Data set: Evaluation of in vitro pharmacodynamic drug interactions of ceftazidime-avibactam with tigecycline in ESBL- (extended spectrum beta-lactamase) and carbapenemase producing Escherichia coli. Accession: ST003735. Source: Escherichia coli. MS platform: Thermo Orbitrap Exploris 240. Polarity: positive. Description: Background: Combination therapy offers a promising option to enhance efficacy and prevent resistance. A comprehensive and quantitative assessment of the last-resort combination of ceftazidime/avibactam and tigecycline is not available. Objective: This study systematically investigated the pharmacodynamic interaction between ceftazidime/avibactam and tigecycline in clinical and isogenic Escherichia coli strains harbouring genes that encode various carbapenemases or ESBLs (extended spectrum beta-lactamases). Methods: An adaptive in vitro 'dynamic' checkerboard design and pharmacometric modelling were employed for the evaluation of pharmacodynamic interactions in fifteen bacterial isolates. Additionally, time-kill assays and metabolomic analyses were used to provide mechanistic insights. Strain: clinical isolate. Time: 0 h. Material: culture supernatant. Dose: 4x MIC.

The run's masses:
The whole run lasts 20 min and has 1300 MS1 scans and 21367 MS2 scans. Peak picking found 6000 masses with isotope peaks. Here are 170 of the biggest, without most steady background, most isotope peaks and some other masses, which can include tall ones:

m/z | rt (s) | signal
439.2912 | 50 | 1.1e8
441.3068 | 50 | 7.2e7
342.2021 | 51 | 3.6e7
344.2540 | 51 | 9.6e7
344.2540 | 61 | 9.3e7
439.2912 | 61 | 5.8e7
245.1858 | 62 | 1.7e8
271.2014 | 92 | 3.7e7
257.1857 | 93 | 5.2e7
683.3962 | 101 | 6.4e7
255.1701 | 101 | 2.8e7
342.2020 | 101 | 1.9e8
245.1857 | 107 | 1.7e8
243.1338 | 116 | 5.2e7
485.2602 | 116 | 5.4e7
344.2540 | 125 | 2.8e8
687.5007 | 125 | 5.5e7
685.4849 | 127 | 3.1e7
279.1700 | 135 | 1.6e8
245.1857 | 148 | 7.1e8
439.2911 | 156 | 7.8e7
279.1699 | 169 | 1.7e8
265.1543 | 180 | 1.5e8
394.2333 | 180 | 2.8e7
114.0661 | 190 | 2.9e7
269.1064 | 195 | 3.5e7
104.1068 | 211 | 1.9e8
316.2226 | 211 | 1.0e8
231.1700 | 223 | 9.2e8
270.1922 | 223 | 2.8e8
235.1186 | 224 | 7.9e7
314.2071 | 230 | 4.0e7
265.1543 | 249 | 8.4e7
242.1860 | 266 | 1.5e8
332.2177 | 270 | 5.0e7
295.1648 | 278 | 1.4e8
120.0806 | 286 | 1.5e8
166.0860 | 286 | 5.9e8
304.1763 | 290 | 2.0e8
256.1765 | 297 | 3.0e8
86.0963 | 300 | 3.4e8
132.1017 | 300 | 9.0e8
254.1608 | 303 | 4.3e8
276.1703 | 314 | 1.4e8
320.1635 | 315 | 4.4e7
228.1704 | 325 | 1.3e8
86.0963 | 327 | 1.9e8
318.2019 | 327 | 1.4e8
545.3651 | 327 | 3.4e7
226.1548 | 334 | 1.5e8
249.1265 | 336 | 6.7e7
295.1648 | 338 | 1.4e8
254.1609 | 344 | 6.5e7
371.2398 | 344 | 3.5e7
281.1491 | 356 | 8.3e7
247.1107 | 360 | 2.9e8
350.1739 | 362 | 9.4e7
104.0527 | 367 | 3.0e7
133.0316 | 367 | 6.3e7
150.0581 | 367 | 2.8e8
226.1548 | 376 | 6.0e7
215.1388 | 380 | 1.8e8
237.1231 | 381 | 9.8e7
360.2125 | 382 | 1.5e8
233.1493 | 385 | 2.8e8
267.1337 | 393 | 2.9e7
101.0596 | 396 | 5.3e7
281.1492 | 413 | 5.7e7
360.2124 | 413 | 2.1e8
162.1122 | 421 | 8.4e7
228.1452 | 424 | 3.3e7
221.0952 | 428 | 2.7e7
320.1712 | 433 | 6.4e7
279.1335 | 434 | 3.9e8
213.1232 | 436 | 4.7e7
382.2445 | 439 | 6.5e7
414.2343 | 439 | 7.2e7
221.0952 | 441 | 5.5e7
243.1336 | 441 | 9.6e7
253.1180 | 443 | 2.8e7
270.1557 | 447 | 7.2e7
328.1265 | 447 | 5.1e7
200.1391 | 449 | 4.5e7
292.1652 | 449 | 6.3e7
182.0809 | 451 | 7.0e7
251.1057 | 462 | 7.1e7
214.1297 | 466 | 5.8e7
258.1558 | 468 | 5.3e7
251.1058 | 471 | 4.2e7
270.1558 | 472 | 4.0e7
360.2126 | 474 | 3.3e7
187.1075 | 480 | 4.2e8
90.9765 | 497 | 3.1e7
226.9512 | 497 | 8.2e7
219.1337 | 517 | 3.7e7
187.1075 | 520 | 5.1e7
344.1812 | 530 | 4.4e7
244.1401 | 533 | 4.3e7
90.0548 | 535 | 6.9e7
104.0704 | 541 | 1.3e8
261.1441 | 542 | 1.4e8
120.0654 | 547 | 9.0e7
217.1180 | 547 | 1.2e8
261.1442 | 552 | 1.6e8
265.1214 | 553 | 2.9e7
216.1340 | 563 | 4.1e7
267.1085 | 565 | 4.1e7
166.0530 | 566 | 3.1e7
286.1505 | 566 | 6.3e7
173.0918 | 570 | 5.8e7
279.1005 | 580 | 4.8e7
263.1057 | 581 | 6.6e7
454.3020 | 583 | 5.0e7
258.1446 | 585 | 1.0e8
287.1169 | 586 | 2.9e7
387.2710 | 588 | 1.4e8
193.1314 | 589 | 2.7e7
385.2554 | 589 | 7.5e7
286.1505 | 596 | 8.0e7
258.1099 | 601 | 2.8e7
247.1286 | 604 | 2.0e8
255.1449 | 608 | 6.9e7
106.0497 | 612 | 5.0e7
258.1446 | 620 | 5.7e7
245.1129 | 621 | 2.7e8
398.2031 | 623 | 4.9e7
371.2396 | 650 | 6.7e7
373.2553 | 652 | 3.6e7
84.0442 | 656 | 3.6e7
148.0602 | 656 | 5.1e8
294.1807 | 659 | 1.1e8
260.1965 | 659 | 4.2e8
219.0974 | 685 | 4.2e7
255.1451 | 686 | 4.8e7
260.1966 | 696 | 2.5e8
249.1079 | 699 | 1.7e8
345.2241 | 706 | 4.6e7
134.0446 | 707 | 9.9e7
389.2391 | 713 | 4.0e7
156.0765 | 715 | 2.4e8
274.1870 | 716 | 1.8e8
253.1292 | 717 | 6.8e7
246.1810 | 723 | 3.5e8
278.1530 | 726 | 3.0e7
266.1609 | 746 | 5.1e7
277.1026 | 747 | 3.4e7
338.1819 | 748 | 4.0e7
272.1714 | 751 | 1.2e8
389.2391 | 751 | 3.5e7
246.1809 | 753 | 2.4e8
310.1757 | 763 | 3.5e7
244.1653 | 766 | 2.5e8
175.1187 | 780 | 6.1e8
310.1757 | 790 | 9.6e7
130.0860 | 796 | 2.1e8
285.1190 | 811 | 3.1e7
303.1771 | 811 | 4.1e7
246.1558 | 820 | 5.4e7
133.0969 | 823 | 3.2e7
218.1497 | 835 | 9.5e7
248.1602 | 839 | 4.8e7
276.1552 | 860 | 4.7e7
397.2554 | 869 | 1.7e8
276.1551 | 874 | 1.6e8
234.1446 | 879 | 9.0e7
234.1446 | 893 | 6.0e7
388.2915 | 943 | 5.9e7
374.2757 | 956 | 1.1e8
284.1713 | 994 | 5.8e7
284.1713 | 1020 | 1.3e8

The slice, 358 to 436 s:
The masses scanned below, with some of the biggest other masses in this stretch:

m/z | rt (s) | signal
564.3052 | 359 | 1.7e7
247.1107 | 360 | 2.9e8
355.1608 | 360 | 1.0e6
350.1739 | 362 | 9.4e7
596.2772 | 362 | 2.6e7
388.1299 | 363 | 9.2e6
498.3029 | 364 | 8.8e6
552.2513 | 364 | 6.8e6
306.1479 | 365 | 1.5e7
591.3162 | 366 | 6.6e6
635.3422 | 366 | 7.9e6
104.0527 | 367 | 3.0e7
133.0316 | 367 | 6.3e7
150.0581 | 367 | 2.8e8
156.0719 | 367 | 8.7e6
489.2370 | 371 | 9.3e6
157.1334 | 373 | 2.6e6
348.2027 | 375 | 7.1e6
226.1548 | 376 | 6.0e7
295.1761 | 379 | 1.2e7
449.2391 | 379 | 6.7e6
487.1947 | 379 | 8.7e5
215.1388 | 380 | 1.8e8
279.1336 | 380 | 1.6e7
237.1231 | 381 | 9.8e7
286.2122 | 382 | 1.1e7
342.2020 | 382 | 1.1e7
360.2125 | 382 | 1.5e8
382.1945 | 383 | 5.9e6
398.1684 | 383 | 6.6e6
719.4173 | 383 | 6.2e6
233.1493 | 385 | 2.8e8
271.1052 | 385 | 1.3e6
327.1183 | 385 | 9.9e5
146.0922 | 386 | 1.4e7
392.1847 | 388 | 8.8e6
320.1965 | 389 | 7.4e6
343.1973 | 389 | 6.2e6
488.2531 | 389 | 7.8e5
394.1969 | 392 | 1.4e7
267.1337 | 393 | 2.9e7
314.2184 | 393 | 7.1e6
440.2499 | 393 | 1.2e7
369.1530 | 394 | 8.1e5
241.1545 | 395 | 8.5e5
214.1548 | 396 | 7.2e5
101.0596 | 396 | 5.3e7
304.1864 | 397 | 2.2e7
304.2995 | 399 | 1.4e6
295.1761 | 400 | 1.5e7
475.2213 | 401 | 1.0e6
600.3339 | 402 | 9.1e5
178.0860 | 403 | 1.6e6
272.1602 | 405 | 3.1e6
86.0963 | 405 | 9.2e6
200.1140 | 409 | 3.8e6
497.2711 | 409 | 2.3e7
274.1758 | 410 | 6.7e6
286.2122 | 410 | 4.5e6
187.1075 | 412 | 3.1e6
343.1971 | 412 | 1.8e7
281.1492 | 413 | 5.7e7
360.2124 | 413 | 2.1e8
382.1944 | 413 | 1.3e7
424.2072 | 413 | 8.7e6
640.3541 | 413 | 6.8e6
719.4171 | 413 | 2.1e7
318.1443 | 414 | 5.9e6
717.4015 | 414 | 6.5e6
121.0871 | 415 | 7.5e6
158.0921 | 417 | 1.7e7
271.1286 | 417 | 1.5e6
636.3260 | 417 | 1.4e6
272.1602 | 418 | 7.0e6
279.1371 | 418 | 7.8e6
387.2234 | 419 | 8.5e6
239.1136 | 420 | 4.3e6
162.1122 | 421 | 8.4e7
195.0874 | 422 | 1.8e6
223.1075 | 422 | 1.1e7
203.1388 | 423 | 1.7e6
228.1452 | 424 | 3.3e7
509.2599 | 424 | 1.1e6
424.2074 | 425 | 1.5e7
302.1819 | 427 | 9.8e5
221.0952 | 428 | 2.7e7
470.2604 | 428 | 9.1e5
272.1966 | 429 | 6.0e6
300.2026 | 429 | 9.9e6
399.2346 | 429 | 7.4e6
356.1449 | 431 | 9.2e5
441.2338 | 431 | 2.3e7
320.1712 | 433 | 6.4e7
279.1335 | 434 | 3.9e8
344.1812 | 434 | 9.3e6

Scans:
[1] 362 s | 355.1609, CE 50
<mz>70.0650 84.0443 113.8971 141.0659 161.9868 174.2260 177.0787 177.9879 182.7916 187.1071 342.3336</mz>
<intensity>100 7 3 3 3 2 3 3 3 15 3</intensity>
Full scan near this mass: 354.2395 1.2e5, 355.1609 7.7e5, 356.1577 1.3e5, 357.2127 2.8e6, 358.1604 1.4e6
Ion C15H23N4O6+, likely [M+H]+ of C15H22N4O6; structure open. Confidence 0.93.
Chance of each structure for C15H22N4O6 [M+H]+: 0.21 CC(NC(=O)C1CCCN1C(=O)CNC(=O)C1CCC(=O)N1)C(=O)O (in silico); 0.79 something else
Peak formulas, by exact mass: 70.0650 C4H8N+; 84.0443 C4H6NO+; 187.1071 C8H15N2O3+

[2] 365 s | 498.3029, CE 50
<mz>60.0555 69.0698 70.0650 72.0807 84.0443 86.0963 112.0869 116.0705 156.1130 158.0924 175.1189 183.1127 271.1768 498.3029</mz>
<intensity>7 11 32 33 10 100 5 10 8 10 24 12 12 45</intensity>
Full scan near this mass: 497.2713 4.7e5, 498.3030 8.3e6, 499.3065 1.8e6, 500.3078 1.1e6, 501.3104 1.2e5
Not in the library, but it fragments like Pyroglutamylisoleucylarginine (CCC(C)C(NC(=O)C1CCC(=O)N1)C(=O)NC(CCCN=C(N)N)C(=O)O) offset by +99.0684 = +C5H9NO. Ion C22H40N7O6+, neutral C22H39N7O6. The scaffold is a hypothesis.
Peak formulas, by exact mass: 69.0698 C5H9+; 70.0650 C4H8N+; 72.0807 C4H10N+; 84.0443 C4H6NO+; 86.0963 C5H12N+; 112.0869 C5H10N3+; 116.0705 C5H10NO2+; 156.1130 C7H14N3O+; 158.0924 C6H12N3O2+; 175.1189 C6H15N4O2+; 183.1127 C9H15N2O2+; 271.1768 C12H23N4O3+; 498.3029 C22H40N7O6+ precursor

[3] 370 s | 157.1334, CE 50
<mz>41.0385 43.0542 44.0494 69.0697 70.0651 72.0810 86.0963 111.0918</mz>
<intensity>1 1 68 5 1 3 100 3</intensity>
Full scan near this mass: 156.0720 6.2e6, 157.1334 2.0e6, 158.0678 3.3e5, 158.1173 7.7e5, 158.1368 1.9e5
Ion C8H17N2O+, likely [M+H]+ of C8H16N2O; structure open. Confidence 0.88.
Chance of each structure for C8H16N2O [M+H]+: 0.06 2-amino-N-cyclopentylpropanamide, CC(N)C(=O)NC1CCCC1; 0.04 2-amino-1-piperidin-1-ylpropan-1-one, CC(N)C(=O)N1CCCCC1; 0.90 something else
Peak formulas, by exact mass: 44.0494 C2H6N+; 69.0697 C5H9+ (C3H8N2O lost); 86.0963 C5H12N+ (C3H5NO lost)

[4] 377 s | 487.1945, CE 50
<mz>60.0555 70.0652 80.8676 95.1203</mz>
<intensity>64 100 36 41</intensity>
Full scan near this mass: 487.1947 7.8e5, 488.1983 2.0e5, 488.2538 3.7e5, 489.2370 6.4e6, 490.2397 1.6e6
Ion C22H32KN4O6+, likely [M+K]+ of C22H32N4O6; structure open. Confidence 0.91. Class: Polypeptides. Another ion of the same compound would help confirm this.
Peak formulas, by exact mass: 70.0652 C4H8N+

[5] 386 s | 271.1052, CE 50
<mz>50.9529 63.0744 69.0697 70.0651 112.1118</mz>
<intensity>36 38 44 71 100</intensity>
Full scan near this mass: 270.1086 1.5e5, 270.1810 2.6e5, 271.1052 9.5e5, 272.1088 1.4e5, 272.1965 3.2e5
Ion C10H20KN2O4+, likely [M+K]+ of C10H20N2O4; structure open. Another ion of the same compound would help confirm this. Confidence 0.92.
Peak formulas, by exact mass: 69.0697 C5H9+; 70.0651 C4H8N+; 112.1118 C7H14N+

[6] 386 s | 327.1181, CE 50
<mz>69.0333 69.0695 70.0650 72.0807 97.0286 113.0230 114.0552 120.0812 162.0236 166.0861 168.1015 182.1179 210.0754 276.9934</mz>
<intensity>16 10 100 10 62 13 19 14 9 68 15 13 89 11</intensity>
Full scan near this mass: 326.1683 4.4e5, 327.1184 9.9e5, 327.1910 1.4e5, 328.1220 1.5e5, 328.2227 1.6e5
Best ion formula, uncertain: C14H19N2O7+. Confidence 0.81.
Peak formulas, by exact mass: 69.0333 C4H5O+; 69.0695 C5H9+; 70.0650 C4H8N+; 72.0807 C4H10N+; 97.0286 C5H5O2+; 113.0230 C5H5O3+; 114.0552 C5H8NO2+; 120.0812 C8H10N+; 166.0861 C9H12NO2+; 168.1015 C9H14NO2+; 182.1179 C10H16NO2+; 210.0754 C10H12NO4+

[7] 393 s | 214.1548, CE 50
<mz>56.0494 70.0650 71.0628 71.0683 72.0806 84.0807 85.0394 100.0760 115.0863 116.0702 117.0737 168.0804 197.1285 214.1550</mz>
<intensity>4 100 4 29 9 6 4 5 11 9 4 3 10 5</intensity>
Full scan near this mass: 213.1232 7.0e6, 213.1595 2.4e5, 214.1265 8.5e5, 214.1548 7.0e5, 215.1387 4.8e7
The ion is C10H20N3O2+. Confidence 1.00.
Peak formulas, by exact mass: 56.0494 C3H6N+; 70.0650 C4H8N+; 72.0806 C4H10N+; 84.0807 C5H10N+; 100.0760 C5H10NO+; 115.0863 C5H11N2O+ (C5H9NO lost); 116.0702 C5H10NO2+ (C5H10N2 lost); 197.1285 C10H17N2O2+ (NH3 lost); 214.1550 C10H20N3O2+ precursor

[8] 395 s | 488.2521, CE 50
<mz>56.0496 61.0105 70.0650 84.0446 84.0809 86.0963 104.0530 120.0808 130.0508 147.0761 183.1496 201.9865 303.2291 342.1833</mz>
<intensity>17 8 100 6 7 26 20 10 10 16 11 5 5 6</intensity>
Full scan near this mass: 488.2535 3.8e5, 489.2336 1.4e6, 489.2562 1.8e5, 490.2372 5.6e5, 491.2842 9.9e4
Ion C21H38N5O6S+, likely [M+H]+ of C21H37N5O6S; structure open. Confidence 0.98.
Chance of each structure for C21H37N5O6S [M+H]+: 0.06 CCC(C)C(NC(=O)C1CCCN1C(=O)C(N)CCSC)C(=O)NC(CCC(N)=O)C(=O)O (in silico); 0.04 CSCCC(N)C(=O)N1CCCC1C(=O)NC(CC(C)C)C(=O)NC(CCC(N)=O)C(=O)O (in silico); 0.90 something else
Peak formulas, by exact mass: 56.0496 C3H6N+; 61.0105 C2H5S+; 70.0650 C4H8N+; 84.0446 C4H6NO+; 84.0809 C5H10N+; 86.0963 C5H12N+; 104.0530 C4H10NS+; 120.0808 C8H10N+; 147.0761 C5H11N2O3+; 183.1496 C10H19N2O+; 342.1833 C16H28N3O3S+

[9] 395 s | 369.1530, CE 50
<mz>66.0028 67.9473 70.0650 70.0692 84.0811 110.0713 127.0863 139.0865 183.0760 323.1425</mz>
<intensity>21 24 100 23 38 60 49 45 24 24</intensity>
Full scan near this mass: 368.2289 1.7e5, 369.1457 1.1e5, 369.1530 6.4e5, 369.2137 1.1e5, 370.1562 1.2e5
Ion C14H26KN4O5+, likely [M+K]+ of C14H26N4O5; structure open. Another ion of the same compound would help confirm this. Confidence 0.92.
Peak formulas, by exact mass: 70.0650 C4H8N+; 84.0811 C5H10N+; 110.0713 C5H8N3+; 127.0863 C6H11N2O+; 139.0865 C7H11N2O+; 183.0760 C8H11N2O3+

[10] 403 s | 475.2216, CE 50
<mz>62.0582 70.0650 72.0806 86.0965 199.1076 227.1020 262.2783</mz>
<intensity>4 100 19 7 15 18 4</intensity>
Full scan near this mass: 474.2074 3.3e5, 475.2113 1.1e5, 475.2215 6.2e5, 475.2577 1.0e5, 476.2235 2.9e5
Ion C20H35N4O7S+, likely [M+H]+ of C20H34N4O7S; structure open. Confidence 0.99.
Chance of each structure for C20H34N4O7S [M+H]+: 0.21 CSCCC(NC(=O)C(NC(=O)C(CCC(=O)O)NC(=O)C1CCCN1)C(C)C)C(=O)O (in silico); 0.79 something else
Peak formulas, by exact mass: 70.0650 C4H8N+; 72.0806 C4H10N+; 86.0965 C5H12N+; 199.1076 C9H15N2O3+; 227.1020 C10H15N2O4+

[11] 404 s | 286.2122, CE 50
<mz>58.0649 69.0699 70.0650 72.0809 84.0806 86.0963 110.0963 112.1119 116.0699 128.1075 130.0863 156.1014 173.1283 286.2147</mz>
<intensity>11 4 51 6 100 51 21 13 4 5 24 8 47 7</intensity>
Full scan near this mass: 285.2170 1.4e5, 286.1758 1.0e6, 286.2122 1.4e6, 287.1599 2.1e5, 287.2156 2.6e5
Best ion formula, uncertain: C14H28N3O3+. Confidence 0.82.
Peak formulas, by exact mass: 58.0649 C3H8N+; 69.0699 C5H9+; 70.0650 C4H8N+; 72.0809 C4H10N+; 84.0806 C5H10N+; 86.0963 C5H12N+; 110.0963 C7H12N+; 112.1119 C7H14N+; 128.1075 C7H14NO+; 130.0863 C6H12NO2+; 156.1014 C8H14NO2+; 173.1283 C8H17N2O2+; 286.2147 C14H28N3O3+ precursor

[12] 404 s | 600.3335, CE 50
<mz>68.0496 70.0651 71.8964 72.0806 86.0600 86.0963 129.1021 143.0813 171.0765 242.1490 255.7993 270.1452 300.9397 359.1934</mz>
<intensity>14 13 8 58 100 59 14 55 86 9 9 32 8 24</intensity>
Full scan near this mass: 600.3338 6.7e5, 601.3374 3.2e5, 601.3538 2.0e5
Ion C26H46N7O9+, likely [M+H]+ of C26H45N7O9; structure open. Confidence 0.90.
Peak formulas, by exact mass: 68.0496 C4H6N+; 70.0651 C4H8N+; 72.0806 C4H10N+; 86.0600 C4H8NO+; 86.0963 C5H12N+; 129.1021 C6H13N2O+; 143.0813 C6H11N2O2+; 171.0765 C7H11N2O3+; 242.1490 C11H20N3O3+; 359.1934 C17H29NO7+•

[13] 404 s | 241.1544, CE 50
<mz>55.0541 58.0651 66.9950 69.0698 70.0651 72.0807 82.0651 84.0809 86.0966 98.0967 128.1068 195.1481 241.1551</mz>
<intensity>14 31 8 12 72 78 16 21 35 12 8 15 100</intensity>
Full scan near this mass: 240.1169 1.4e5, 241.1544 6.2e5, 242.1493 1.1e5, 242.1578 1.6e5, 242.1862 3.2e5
The ion is C12H21N2O3+. Confidence 1.00. Class: Carboxylic acids and derivatives.
Peak formulas, by exact mass: 55.0541 C4H7+; 58.0651 C3H8N+; 69.0698 C5H9+; 70.0651 C4H8N+; 72.0807 C4H10N+; 82.0651 C5H8N+; 84.0809 C5H10N+; 86.0966 C5H12N+; 98.0967 C6H12N+; 128.1068 C7H14NO+; 195.1481 C11H19N2O+ (CH2O2 lost); 241.1551 C12H21N2O3+ precursor

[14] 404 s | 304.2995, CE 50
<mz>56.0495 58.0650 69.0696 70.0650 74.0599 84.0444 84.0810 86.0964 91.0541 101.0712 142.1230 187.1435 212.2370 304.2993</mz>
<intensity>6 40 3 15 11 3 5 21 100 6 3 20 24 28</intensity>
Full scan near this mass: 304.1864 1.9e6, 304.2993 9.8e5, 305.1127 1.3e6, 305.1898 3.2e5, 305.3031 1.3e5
Benzododecinium, CCCCCCCCCCCC[N+](C)(C)Cc1ccccc1 or a close isomer (C21H38N, [M]+). Confidence 0.92.
Peak formulas, by exact mass: 56.0495 C3H6N+; 58.0650 C3H8N+; 70.0650 C4H8N+; 84.0810 C5H10N+; 86.0964 C5H12N+; 91.0541 C7H7+; 212.2370 C14H30N+ (C7H8 lost); 304.2993 C21H38N+ precursor

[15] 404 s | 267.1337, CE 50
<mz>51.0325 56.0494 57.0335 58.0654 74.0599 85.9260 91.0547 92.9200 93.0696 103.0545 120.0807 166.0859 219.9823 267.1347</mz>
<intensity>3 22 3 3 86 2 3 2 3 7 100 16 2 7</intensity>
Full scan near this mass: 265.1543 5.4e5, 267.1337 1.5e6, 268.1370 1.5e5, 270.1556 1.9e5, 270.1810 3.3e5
[M+H]+ of C13H18N2O4. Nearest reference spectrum H-Thr-Phe-OH, CC(O)C(N)C(=O)NC(Cc1ccccc1)C(=O)O; the fit is partial, so an isomer is as likely.
Peak formulas, by exact mass: 56.0494 C3H6N+; 57.0335 C3H5O+; 58.0654 C3H8N+; 74.0599 C3H8NO+; 91.0547 C7H7+; 120.0807 C8H10N+; 166.0859 C9H12NO2+; 267.1347 C13H19N2O4+ precursor

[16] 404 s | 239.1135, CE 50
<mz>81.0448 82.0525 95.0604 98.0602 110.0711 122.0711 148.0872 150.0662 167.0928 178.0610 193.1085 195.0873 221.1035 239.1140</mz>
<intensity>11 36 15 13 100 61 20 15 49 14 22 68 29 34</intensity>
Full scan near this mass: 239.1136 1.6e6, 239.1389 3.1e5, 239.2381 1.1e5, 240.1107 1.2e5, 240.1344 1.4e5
The ion is C10H15N4O3+. May be an in-source fragment. Confidence 0.99.
Peak formulas, by exact mass: 81.0448 C4H5N2+; 95.0604 C5H7N2+; 98.0602 C5H8NO+; 110.0711 C5H8N3+; 122.0711 C6H8N3+; 148.0872 C8H10N3+ (C2H5NO3 lost); 150.0662 C7H8N3O+ (C3H7NO2 lost); 167.0928 C7H11N4O+ (C3H4O2 lost); 178.0610 C8H8N3O2+ (C2H7NO lost); 193.1085 C9H13N4O+ (CH2O2 lost); 195.0873 C8H11N4O2+ (C2H4O lost); 221.1035 C10H13N4O2+ (H2O lost); 239.1140 C10H15N4O3+ precursor

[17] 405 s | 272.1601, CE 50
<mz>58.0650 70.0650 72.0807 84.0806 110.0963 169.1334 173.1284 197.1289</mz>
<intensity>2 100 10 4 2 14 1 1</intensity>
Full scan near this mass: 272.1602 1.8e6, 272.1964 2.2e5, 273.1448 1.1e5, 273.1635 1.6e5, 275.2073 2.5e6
Ion C12H22N3O4+, likely [M+H]+ of C12H21N3O4; structure open. Confidence 0.99.
Peak formulas, by exact mass: 70.0650 C4H8N+; 72.0807 C4H10N+; 84.0806 C5H10N+; 169.1334 C9H17N2O+

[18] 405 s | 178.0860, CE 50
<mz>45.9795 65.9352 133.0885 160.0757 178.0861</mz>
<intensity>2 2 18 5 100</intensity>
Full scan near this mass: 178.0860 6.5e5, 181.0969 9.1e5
Ion C10H12NO2+, likely [M+H]+ of C10H11NO2; structure open. Confidence 0.91.
Chance of each structure for C10H11NO2 [M+H]+: 0.16 4-(5-methyl-3-pyridinyl)but-3-enoic acid, Cc1cncc(C=CCC(=O)O)c1; 0.06 3-amino-5-cyclopropylbenzoic acid, Nc1cc(C(=O)O)cc(C2CC2)c1; 0.04 2-(6-methyl-3-pyridinyl)cyclopropane-1-carboxylic acid, Cc1ccc(C2CC2C(=O)O)cn1; 0.74 something else
Peak formulas, by exact mass: 160.0757 C10H10NO+ (H2O lost); 178.0861 C10H12NO2+ precursor

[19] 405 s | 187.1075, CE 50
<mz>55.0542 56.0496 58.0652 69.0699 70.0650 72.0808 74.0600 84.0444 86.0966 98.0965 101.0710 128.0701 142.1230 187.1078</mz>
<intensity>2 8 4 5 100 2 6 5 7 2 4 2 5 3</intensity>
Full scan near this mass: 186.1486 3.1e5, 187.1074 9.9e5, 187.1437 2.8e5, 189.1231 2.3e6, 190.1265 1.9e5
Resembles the [M+H]+ spectrum of H-Pro-Val-OH (CC(C)C(NC(=O)C1CCCN1)C(=O)O, m/z 215.1390); the precursor differs by -C2H4. So [M+H]+ of C8H14N2O3. Treat the relationship as a lead only.
Peak formulas, by exact mass: 55.0542 C4H7+; 56.0496 C3H6N+; 58.0652 C3H8N+; 69.0699 C5H9+; 70.0650 C4H8N+; 72.0808 C4H10N+; 74.0600 C3H8NO+; 84.0444 C4H6NO+; 86.0966 C5H12N+; 101.0710 C4H9N2O+ (C4H6O2 lost); 187.1078 C8H15N2O3+ precursor

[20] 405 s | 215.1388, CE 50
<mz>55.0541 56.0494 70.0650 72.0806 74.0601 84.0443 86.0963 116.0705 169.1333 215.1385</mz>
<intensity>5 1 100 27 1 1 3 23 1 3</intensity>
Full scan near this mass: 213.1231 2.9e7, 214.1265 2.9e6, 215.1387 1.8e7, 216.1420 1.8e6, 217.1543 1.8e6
Neutral formula C10H18N2O3 ([M+H]+); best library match H-Pro-Val-OH, SMILES O=C(O)C(NC(=O)C1CCCN1)C(C)C.
Peak formulas, by exact mass: 55.0541 C4H7+; 70.0650 C4H8N+ pyrrolinium (proline/pyrrolidine immonium); 72.0806 C4H10N+ valine immonium; 74.0601 C3H8NO+; 84.0443 C4H6NO+; 86.0963 C5H12N+; 116.0705 C5H10NO2+ (piece *NC(C(=O)O)C(C)C); 169.1333 C9H17N2O+ (CH2O2 lost); 215.1385 C10H19N2O3+ precursor

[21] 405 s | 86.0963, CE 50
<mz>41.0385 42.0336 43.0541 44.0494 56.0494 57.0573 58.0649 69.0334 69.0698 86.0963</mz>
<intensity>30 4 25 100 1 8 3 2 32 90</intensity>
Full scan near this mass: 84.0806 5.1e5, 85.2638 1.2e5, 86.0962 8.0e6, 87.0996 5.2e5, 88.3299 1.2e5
The ion is C5H12N+. May be an in-source fragment. Confidence 1.00.
Peak formulas, by exact mass: 41.0385 C3H5+ (C2H7N lost); 43.0541 C3H7+ (C2H5N lost); 44.0494 C2H6N+ (C3H6 lost); 69.0698 C5H9+ (NH3 lost); 86.0963 C5H12N+ precursor

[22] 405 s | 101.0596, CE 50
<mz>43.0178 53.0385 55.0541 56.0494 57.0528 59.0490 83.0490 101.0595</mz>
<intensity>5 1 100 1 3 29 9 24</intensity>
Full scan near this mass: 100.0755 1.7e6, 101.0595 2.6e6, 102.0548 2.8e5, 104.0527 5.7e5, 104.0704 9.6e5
Ion C5H9O2+, likely [M+H]+ of C5H8O2; structure open. Confidence 0.99.
Chance of each structure for C5H8O2 [M+H]+: 0.44 5-valerolactone, O=C1CCCCO1; 0.05 Gamma-Valerolactone, CC1CCC(=O)O1; 0.51 something else
Peak formulas, by exact mass: 43.0178 C2H3O+ (C3H6O lost); 55.0541 C4H7+ (CH2O2 lost); 59.0490 C3H7O+ (C2H2O lost); 83.0490 C5H7O+ (H2O lost); 101.0595 C5H9O2+ precursor

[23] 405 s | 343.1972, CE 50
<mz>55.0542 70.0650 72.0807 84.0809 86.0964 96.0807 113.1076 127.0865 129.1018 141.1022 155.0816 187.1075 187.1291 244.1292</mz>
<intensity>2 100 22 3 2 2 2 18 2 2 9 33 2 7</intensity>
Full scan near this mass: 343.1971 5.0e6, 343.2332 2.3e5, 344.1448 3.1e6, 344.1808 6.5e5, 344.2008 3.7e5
Ion C15H27N4O5+, likely [M+H]+ of C15H26N4O5; structure open. Confidence 1.00. Class: Polypeptides.
Chance of each structure for C15H26N4O5 [M+H]+: 0.23 CC(NC(=O)C1CCCN1C(=O)CNC(=O)C(N)C(C)C)C(=O)O (in silico); 0.77 something else
Peak formulas, by exact mass: 70.0650 C4H8N+; 72.0807 C4H10N+; 127.0865 C6H11N2O+; 155.0816 C7H11N2O2+; 187.1075 C8H15N2O3+; 244.1292 C10H18N3O4+ (C5H9NO lost)

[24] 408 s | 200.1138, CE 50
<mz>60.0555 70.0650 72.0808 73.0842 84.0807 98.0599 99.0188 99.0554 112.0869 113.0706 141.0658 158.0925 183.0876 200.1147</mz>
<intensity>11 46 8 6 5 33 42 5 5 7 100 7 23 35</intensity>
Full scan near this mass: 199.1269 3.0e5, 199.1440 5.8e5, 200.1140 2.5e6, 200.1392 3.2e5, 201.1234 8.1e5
Ion C7H14N5O2+, likely [M+H]+ of C7H13N5O2; structure open. Confidence 0.89.
Chance of each structure for C7H13N5O2 [M+H]+: 0.19 2-[3-(2,5-dioxoimidazolidin-4-yl)propyl]guanidine, NC(N)=NCCCC1NC(=O)NC1=O; 0.07 2-[(1S)-1-(2,5-dioxoimidazolidin-4-yl)propyl]guanidine, CCC(N=C(N)N)C1NC(=O)NC1=O; 0.74 something else
Peak formulas, by exact mass: 70.0650 C4H8N+; 72.0808 C4H10N+; 84.0807 C5H10N+; 98.0599 C5H8NO+; 99.0188 C3H3N2O2+; 99.0554 C4H7N2O+; 112.0869 C5H10N3+ (C2H4N2O2 lost); 113.0706 C5H9N2O+ (C2H5N3O lost); 141.0658 C6H9N2O2+ (CH5N3 lost); 158.0925 C6H12N3O2+ (CH2N2 lost); 183.0876 C7H11N4O2+ (NH3 lost); 200.1147 C7H14N5O2+ precursor

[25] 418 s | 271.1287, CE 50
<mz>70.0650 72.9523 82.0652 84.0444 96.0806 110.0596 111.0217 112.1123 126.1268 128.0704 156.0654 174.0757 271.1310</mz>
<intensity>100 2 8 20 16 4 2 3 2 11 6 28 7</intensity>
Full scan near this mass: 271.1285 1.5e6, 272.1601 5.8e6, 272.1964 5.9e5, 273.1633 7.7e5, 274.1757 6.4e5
Ion C12H19N2O5+, likely [M+H]+ of C12H18N2O5; structure open. Confidence 0.78. Class: Carboxylic acids and derivatives.
Peak formulas, by exact mass: 70.0650 C4H8N+; 82.0652 C5H8N+; 84.0444 C4H6NO+; 96.0806 C6H10N+; 110.0596 C6H8NO+; 128.0704 C6H10NO2+; 156.0654 C7H10NO3+; 174.0757 C7H12NO4+ (C5H7NO lost); 271.1310 C12H19N2O5+ precursor

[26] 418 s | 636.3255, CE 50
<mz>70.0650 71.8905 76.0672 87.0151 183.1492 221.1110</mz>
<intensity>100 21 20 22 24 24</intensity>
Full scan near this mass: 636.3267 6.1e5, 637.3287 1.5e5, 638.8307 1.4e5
Low-mass fragments fit 70.0650 C4H8N+. Possible markers: 70.0650 (proline immonium). Candidate ion formulas, none certain: C36H47FN3O4S+ 0.18.

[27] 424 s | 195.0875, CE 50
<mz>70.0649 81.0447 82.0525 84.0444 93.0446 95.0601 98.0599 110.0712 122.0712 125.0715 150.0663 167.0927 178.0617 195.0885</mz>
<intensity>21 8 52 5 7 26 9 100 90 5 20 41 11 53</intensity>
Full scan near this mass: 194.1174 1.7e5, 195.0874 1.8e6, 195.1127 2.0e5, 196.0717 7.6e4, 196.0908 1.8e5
This mass peaks at the same time as that of scan 16, which has this ion among its fragments, so it may be a piece formed before the scan. From this scan alone: The ion is C8H11N4O2+. Confidence 1.00.
Peak formulas, by exact mass: 70.0649 C4H8N+; 81.0447 C4H5N2+; 84.0444 C4H6NO+; 93.0446 C5H5N2+; 95.0601 C5H7N2+; 98.0599 C5H8NO+ (C3H3N3O lost); 110.0712 C5H8N3+ (C3H3NO2 lost); 122.0712 C6H8N3+ (C2H3NO2 lost); 125.0715 C6H9N2O+ (C2H2N2O lost); 150.0663 C7H8N3O+ (CH3NO lost); 167.0927 C7H11N4O+ (CO lost); 178.0617 C8H8N3O2+ (NH3 lost); 195.0885 C8H11N4O2+ precursor

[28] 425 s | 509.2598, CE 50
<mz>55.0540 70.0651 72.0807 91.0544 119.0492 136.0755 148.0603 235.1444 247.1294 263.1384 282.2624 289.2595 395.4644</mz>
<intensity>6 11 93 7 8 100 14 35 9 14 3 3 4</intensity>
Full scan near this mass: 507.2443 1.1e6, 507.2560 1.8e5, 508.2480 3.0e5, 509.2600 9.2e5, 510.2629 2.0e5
Ion C24H37N4O8+, likely [M+H]+ of C24H36N4O8; structure open. Confidence 0.99.
Chance of each structure for C24H36N4O8 [M+H]+: 0.08 CC(C)C(NC(=O)C(N)Cc1ccc(O)cc1)C(=O)NC(C(=O)NC(CCC(=O)O)C(=O)O)C(C)C (in silico); 0.04 CC(C)C(N)C(=O)NC(Cc1ccc(O)cc1)C(=O)NC(C(=O)NC(CCC(=O)O)C(=O)O)C(C)C (in silico); 0.88 something else
Peak formulas, by exact mass: 55.0540 C4H7+; 70.0651 C4H8N+; 72.0807 C4H10N+; 91.0544 C7H7+; 119.0492 C8H7O+; 136.0755 C8H10NO+; 148.0603 C5H10NO4+; 235.1444 C13H19N2O2+; 247.1294 C10H19N2O5+; 263.1384 C14H19N2O3+

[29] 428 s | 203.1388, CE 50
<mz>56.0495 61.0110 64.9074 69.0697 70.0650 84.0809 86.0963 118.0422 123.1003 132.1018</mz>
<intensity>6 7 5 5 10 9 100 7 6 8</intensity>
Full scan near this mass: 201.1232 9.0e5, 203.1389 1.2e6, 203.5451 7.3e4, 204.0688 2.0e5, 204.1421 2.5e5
The ion is C9H19N2O3+. Confidence 1.00. Class: Carboxylic acids and derivatives.
Peak formulas, by exact mass: 56.0495 C3H6N+; 69.0697 C5H9+; 70.0650 C4H8N+; 84.0809 C5H10N+; 86.0963 C5H12N+; 132.1018 C6H14NO2+ (C3H5NO lost)

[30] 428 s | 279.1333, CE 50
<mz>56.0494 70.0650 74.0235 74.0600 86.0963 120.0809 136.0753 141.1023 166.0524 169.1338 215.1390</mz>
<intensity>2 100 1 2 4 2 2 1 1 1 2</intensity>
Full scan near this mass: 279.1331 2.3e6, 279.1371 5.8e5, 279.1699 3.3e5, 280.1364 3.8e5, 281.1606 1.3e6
Best ion formula, uncertain: C14H19N2O4+. Confidence 0.82.
Chance of each structure for C14H18N2O4 [M+H]+: 0.44 prolyltyrosine, O=C(O)C(Cc1ccc(O)cc1)NC(=O)C1CCCN1; 0.56 something else
Peak formulas, by exact mass: 70.0650 C4H8N+

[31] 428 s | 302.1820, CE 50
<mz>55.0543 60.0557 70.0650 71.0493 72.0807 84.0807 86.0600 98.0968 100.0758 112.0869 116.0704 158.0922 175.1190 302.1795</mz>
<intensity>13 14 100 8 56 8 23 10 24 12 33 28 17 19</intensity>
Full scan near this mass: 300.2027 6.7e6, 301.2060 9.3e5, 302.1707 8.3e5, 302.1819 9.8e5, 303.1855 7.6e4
Ion C12H24N5O4+, likely [M+H]+ of C12H23N5O4; structure open. Confidence 0.99.
Peak formulas, by exact mass: 55.0543 C4H7+; 70.0650 C4H8N+; 71.0493 C4H7O+; 72.0807 C4H10N+; 84.0807 C5H10N+; 86.0600 C4H8NO+; 98.0968 C6H12N+; 100.0758 C5H10NO+; 112.0869 C5H10N3+; 116.0704 C5H10NO2+; 158.0922 C6H12N3O2+; 175.1190 C6H15N4O2+; 302.1795 C12H24N5O4+ precursor

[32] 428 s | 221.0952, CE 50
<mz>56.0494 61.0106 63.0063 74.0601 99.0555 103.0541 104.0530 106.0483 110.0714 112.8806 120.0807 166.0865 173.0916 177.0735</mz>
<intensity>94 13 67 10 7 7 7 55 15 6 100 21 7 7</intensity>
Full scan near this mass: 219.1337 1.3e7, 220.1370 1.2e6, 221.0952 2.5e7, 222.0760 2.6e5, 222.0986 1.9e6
Ion C8H17N2O3S+, likely [M+H]+ of C8H16N2O3S; structure open. Confidence 0.94.
Chance of each structure for C8H16N2O3S [M+H]+: 0.08 Alanyl-methionine, CSCCC(NC(=O)C(C)N)C(=O)O; 0.06 H-Met-Ala-OH, CSCCC(N)C(=O)NC(C)C(=O)O; 0.86 something else
Peak formulas, by exact mass: 56.0494 C3H6N+; 61.0106 C2H5S+; 74.0601 C3H8NO+; 99.0555 C4H7N2O+; 103.0541 C8H7+; 104.0530 C4H10NS+; 120.0807 C8H10N+; 173.0916 C7H13N2O3+ (CH4S lost)

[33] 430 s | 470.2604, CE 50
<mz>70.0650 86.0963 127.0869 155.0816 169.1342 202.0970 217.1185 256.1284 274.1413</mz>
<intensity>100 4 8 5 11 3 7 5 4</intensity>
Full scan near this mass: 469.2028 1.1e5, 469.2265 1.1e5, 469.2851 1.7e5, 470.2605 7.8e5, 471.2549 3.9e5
Ion C21H36N5O7+, likely [M+H]+ of C21H35N5O7; structure open. Confidence 0.97.
Chance of each structure for C21H35N5O7 [M+H]+: 0.13 CC(C)C(NC(=O)C1CCCN1)C(=O)NCC(=O)N1CCCC1C(=O)NC(C(=O)O)C(C)O (in silico); 0.87 something else
Peak formulas, by exact mass: 70.0650 C4H8N+; 127.0869 C6H11N2O+; 155.0816 C7H11N2O2+; 169.1342 C9H17N2O+; 217.1185 C9H17N2O4+; 256.1284 C11H18N3O4+

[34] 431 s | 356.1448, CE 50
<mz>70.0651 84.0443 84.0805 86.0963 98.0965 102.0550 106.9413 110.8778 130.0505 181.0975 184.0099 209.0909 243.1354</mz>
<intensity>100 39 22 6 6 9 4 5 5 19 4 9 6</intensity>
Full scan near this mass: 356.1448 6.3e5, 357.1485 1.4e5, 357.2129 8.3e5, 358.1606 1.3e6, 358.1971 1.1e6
Ion C15H22N3O7+, likely [M+H]+ of C15H21N3O7; structure open. Confidence 0.88.
Chance of each structure: 0.18 O=C(O)CCC(NC(=O)C1CCCN1C(=O)C1CCC(=O)N1)C(=O)O as [M+H]+ (in silico); 0.04 Glu-Pro-Glu, NC(CCC(=O)O)C(=O)N1CCCC1C(=O)NC(CCC(=O)O)C(=O)O as [M+H-H2O]+; 0.78 something else
Peak formulas, by exact mass: 70.0651 C4H8N+; 84.0443 C4H6NO+; 84.0805 C5H10N+; 86.0963 C5H12N+; 98.0965 C6H12N+; 102.0550 C4H8NO2+; 130.0505 C5H8NO3+; 181.0975 C9H13N2O2+; 209.0909 C10H13N2O3+

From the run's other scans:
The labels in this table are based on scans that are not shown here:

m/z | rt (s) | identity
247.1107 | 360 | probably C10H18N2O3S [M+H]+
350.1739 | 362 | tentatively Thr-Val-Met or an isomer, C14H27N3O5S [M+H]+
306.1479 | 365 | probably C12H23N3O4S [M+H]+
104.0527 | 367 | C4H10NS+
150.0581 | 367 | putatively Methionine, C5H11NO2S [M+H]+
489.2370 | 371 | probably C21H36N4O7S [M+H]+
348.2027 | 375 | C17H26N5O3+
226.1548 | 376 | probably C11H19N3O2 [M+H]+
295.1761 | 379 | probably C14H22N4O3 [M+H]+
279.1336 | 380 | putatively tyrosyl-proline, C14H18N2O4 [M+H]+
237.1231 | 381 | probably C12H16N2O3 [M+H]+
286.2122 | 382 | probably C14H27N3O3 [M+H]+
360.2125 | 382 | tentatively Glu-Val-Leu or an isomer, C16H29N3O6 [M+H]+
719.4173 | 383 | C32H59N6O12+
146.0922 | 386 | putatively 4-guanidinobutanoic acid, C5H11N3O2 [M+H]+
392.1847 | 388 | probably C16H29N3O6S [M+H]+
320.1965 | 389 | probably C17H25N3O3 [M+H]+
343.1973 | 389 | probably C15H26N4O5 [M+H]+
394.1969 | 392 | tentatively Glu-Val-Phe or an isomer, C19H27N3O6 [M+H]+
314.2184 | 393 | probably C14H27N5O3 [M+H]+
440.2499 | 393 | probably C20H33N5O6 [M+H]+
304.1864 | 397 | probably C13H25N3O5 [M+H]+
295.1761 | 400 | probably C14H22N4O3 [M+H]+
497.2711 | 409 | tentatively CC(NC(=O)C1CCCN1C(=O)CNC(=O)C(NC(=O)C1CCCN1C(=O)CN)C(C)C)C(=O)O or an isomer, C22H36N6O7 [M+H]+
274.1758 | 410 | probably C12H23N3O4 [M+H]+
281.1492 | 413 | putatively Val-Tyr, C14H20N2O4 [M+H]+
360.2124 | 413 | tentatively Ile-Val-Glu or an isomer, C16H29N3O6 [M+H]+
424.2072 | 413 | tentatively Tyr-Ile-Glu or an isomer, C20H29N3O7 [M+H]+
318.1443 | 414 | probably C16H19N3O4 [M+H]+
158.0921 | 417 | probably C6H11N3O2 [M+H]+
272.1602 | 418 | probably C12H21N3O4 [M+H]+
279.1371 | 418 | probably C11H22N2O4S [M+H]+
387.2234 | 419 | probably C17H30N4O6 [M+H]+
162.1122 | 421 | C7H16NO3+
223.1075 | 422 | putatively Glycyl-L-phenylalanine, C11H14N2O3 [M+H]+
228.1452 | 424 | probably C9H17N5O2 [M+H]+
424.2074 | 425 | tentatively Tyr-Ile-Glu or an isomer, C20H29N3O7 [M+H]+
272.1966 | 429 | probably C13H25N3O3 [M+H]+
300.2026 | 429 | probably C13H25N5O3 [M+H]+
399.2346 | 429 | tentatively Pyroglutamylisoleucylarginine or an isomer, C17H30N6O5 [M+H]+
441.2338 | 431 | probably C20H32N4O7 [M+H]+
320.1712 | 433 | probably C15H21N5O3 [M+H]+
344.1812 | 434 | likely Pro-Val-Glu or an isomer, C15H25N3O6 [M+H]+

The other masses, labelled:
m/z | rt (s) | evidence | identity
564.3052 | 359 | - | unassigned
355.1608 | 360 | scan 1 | probably C15H22N4O6 [M+H]+
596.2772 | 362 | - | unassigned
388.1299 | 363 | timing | probably [M+K]+ of the molecule that gives 350.1739 (tentatively Thr-Val-Met or an isomer)
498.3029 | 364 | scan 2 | C22H40N7O6+
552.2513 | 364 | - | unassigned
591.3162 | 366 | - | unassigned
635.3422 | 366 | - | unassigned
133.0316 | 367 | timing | probably [M+H-NH3]+ of the molecule that gives 150.0581 (putatively Methionine)
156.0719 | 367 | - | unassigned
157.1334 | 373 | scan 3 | probably C8H16N2O [M+H]+
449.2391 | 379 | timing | probably [M+H]+ of the molecule that gives 487.1947 (C22H32N4O6)
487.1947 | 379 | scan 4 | probably C22H32N4O6 [M+K]+
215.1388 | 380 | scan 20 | putatively H-Pro-Val-OH, C10H18N2O3 [M+H]+
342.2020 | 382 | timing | probably [M+H-H2O]+ of the molecule that gives 360.2125 (tentatively Glu-Val-Leu or an isomer)
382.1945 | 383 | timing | probably [M+Na]+ of the molecule that gives 360.2125 (tentatively Glu-Val-Leu or an isomer)
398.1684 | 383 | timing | probably [M+K]+ of the molecule that gives 360.2125 (tentatively Glu-Val-Leu or an isomer)
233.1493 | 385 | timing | probably [M+H]+ of the molecule that gives 271.1052 (C10H20N2O4)
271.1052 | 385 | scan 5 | probably C10H20N2O4 [M+K]+
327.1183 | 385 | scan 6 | tentatively C14H19N2O7+
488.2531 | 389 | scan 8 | probably C21H37N5O6S [M+H]+
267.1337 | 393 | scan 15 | tentatively H-Thr-Phe-OH or an isomer, C13H18N2O4 [M+H]+
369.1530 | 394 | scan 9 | probably C14H26N4O5 [M+K]+
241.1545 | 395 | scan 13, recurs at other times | C12H21N2O3+ (perhaps background, or a peak's tail)
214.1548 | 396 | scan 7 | C10H20N3O2+
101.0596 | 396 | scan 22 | probably C5H8O2 [M+H]+
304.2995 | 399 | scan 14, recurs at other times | Benzododecinium or an isomer, C21H38N [M]+, usually a lab contaminant (perhaps background, or a peak's tail)
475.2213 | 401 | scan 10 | probably C20H34N4O7S [M+H]+
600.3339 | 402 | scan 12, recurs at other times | probably C26H45N7O9 [M+H]+ (perhaps background, or a peak's tail)
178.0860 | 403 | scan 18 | probably C10H11NO2 [M+H]+
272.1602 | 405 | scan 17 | probably C12H21N3O4 [M+H]+
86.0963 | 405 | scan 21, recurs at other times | C5H12N+ (perhaps background, or a peak's tail)
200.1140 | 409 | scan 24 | probably C7H13N5O2 [M+H]+
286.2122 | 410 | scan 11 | tentatively C14H28N3O3+
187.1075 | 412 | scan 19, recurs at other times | probably C8H14N2O3 [M+H]+ (perhaps background, or a peak's tail)
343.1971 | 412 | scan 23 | probably C15H26N4O5 [M+H]+
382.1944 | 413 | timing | probably [M+Na]+ of the molecule that gives 360.2124 (tentatively Ile-Val-Glu or an isomer)
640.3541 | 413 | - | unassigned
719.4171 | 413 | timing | probably [2M+H]+ of the molecule that gives 360.2124 (tentatively Ile-Val-Glu or an isomer)
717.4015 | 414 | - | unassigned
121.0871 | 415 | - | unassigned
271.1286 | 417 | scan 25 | probably C12H18N2O5 [M+H]+
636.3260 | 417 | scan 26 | unassigned
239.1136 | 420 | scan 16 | C10H15N4O3+
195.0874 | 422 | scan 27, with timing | C8H11N4O2+, probably an in-source fragment of the molecule that gives 239.1136 (C10H15N4O3+)
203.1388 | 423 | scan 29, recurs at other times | C9H19N2O3+ (perhaps background, or a peak's tail)
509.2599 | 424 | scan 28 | probably C24H36N4O8 [M+H]+
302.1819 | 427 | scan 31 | probably C12H23N5O4 [M+H]+
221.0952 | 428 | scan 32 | probably C8H16N2O3S [M+H]+
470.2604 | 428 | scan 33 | probably C21H35N5O7 [M+H]+
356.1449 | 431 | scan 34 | probably C15H21N3O7 [M+H]+
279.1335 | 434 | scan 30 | tentatively C14H19N2O4+

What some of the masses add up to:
- At 362 s, 2 masses probably come from one molecule, tentatively Thr-Val-Met or an isomer (C14H27N3O5S): 350.1739 [M+H]+ and 388.1299 [M+K]+.
- At 367 s, 2 masses probably come from one molecule, putatively Methionine (C5H11NO2S): 150.0581 [M+H]+ and 133.0316 [M+H-NH3]+.
- At 379 s, 2 masses probably come from one molecule, C22H32N4O6: 487.1947 [M+K]+ and 449.2391 [M+H]+.
- At 382 s, 4 masses probably come from one molecule, tentatively Glu-Val-Leu or an isomer (C16H29N3O6): 360.2125 [M+H]+, 382.1945 [M+Na]+, 398.1684 [M+K]+ and 342.2020 [M+H-H2O]+.
- At 385 s, 2 masses probably come from one molecule, C10H20N2O4: 271.1052 [M+K]+ and 233.1493 [M+H]+.
- At 413 s, 3 masses probably come from one molecule, tentatively Ile-Val-Glu or an isomer (C16H29N3O6): 360.2124 [M+H]+, 382.1944 [M+Na]+ and 719.4171 [2M+H]+.